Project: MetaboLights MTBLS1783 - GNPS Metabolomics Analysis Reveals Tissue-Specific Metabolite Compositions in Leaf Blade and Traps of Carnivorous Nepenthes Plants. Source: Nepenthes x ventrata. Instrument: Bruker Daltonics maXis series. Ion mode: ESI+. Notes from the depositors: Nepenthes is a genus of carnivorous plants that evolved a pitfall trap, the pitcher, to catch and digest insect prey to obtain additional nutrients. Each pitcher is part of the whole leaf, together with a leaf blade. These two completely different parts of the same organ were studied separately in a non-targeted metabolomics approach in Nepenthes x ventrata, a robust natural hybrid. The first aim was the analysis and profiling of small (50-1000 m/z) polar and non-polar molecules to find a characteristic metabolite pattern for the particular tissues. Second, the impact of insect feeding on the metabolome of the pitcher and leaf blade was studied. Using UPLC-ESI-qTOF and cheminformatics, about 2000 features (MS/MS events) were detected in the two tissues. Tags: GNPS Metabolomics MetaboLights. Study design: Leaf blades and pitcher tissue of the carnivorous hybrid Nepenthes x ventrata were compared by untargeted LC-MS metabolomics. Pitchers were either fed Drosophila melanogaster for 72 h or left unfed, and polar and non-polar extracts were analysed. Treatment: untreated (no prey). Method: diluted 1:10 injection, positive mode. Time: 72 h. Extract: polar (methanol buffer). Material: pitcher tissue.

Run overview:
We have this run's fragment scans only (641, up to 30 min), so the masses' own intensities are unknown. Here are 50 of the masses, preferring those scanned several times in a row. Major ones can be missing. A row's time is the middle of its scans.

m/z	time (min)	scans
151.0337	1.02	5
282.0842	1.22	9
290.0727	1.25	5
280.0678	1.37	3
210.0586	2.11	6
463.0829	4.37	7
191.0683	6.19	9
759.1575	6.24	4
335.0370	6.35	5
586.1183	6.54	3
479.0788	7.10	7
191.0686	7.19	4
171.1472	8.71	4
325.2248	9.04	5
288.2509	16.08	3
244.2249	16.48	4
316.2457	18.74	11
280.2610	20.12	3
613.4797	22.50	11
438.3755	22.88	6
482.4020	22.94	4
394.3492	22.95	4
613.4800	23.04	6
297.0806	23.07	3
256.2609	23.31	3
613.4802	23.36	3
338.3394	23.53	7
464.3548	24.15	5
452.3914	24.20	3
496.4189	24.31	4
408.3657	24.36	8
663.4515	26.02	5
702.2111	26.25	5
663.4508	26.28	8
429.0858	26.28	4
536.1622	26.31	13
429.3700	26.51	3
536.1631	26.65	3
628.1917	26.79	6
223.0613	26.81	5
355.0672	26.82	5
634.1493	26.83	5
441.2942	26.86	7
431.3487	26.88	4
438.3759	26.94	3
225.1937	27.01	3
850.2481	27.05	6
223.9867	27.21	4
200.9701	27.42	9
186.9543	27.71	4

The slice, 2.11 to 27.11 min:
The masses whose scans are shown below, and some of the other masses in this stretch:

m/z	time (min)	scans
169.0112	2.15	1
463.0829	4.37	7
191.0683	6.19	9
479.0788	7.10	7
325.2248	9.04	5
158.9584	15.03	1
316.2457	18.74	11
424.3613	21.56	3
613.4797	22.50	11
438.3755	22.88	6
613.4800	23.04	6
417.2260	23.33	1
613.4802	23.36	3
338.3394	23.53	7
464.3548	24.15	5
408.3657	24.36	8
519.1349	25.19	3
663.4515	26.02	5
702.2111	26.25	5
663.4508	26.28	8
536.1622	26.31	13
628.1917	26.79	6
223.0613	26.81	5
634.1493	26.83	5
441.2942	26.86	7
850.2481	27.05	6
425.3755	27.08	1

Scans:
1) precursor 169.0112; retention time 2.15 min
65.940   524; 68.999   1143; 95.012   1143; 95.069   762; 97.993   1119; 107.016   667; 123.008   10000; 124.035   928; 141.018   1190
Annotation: C7H5O5+; most likely C7H4O5 as [M+H]+. No structure assigned. This scan alone may not settle the call.
Candidates for C7H4O5 [M+H]+, with the chance of each: 6-hydroxy-3,4-dioxocyclohexa-1,5-diene-1-carboxylic acid, O=C(O)C1=CC(=O)C(=O)C=C1O: 0.08; O=C(O)c1ccc(O)c2ooc12: 0.07; 6-formyl-4-oxopyran-2-carboxylic acid, O=Cc1cc(=O)cc(C(=O)O)o1: 0.03; other: 0.82
Peak formulas, by exact mass: 95.012 C5H3O2+; 141.018 C6H5O4+

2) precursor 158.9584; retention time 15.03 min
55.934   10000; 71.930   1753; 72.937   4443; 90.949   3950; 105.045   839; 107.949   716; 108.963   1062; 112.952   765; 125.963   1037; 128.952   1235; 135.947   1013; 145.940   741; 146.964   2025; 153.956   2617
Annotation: Reads as inorganic or metal-containing ion.

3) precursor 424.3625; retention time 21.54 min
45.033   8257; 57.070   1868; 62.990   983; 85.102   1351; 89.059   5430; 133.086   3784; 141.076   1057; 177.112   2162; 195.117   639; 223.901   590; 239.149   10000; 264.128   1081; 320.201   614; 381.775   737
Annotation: Tentatively Laureth-5, CCCCCCCCCCCCOCCOCCOCCOCCOCCO or a related isomer (C22H46O6, [M+NH4]+).
Peak formulas, by exact mass: 45.033 C2H5O+; 57.070 C4H9+; 85.102 C6H13+; 239.149 C10H23O6+

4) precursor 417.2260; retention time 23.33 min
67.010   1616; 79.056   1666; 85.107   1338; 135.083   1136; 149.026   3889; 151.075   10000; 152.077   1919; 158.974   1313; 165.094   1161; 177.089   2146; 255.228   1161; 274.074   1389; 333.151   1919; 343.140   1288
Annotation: C24H33O6+; most likely C24H32O6 as [M+H]+. No structure assigned. Much of the strong signal is not assigned to this ion.

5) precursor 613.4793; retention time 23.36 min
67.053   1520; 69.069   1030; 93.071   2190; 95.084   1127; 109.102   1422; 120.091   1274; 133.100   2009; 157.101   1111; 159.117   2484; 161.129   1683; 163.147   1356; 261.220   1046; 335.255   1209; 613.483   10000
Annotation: C39H65O5+; most likely C39H64O5 as [M+H]+. No structure assigned. Class: Glycerolipids.
Peak formulas, by exact mass: 67.053 C5H7+; 69.069 C5H9+; 95.084 C7H11+; 109.102 C8H13+; 133.100 C10H13+; 157.101 C12H13+; 159.117 C12H15+; 163.147 C12H19+; 261.220 C18H29O+; 335.255 C21H35O3+; 613.483 C39H65O5+ (precursor)

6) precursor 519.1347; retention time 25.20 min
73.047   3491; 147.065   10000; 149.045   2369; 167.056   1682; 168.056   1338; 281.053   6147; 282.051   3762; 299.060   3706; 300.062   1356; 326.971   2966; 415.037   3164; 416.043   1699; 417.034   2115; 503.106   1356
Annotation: No confident match or formula.

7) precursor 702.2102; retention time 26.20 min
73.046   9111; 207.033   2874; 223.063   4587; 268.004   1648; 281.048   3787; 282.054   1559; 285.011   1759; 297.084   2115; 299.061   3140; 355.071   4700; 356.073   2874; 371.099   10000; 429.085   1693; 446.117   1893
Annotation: Unknown.

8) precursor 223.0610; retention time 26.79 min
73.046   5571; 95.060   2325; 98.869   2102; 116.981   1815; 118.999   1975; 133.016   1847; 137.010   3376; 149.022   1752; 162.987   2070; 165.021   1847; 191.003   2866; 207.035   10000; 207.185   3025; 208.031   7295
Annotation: Unassigned.

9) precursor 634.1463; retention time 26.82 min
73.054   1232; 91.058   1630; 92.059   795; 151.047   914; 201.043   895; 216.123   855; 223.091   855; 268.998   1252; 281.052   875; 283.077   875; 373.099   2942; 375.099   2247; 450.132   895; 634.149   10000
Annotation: No annotation.

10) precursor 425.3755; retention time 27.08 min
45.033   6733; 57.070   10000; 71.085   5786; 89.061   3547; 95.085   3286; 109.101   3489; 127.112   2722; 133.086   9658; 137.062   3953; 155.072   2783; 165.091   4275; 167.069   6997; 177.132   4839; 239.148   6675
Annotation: Ion formula probably C30H49O+. Much of the strong signal is not assigned to this ion.

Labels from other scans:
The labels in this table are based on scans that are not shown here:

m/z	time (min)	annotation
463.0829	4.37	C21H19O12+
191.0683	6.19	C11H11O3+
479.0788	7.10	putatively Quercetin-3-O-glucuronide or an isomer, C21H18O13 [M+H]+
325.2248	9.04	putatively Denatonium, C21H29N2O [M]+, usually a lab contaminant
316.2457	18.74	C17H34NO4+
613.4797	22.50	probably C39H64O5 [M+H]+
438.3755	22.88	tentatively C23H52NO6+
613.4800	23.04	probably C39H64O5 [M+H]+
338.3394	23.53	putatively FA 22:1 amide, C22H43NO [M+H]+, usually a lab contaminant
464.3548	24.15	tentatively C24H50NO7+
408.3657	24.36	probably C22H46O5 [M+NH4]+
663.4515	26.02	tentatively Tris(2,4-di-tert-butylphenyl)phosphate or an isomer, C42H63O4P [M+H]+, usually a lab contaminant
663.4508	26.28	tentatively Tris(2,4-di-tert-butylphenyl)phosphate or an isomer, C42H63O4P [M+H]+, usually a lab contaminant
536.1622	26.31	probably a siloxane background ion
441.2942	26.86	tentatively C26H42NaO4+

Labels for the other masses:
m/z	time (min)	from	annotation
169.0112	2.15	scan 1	probably C7H4O5 [M+H]+
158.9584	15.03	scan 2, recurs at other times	probably an inorganic or metal-containing ion (perhaps background, or a peak's tail)
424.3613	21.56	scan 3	tentatively Laureth-5 or an isomer, C22H46O6 [M+NH4]+, usually a lab contaminant
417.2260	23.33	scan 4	probably C24H32O6 [M+H]+ (the spectrum may be mixed)
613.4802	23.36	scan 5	probably C39H64O5 [M+H]+
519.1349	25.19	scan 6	unassigned
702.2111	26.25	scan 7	unassigned
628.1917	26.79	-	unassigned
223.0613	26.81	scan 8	unassigned
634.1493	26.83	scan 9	unassigned
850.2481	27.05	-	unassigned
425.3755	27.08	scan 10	tentatively C30H49O+ (the spectrum may be mixed)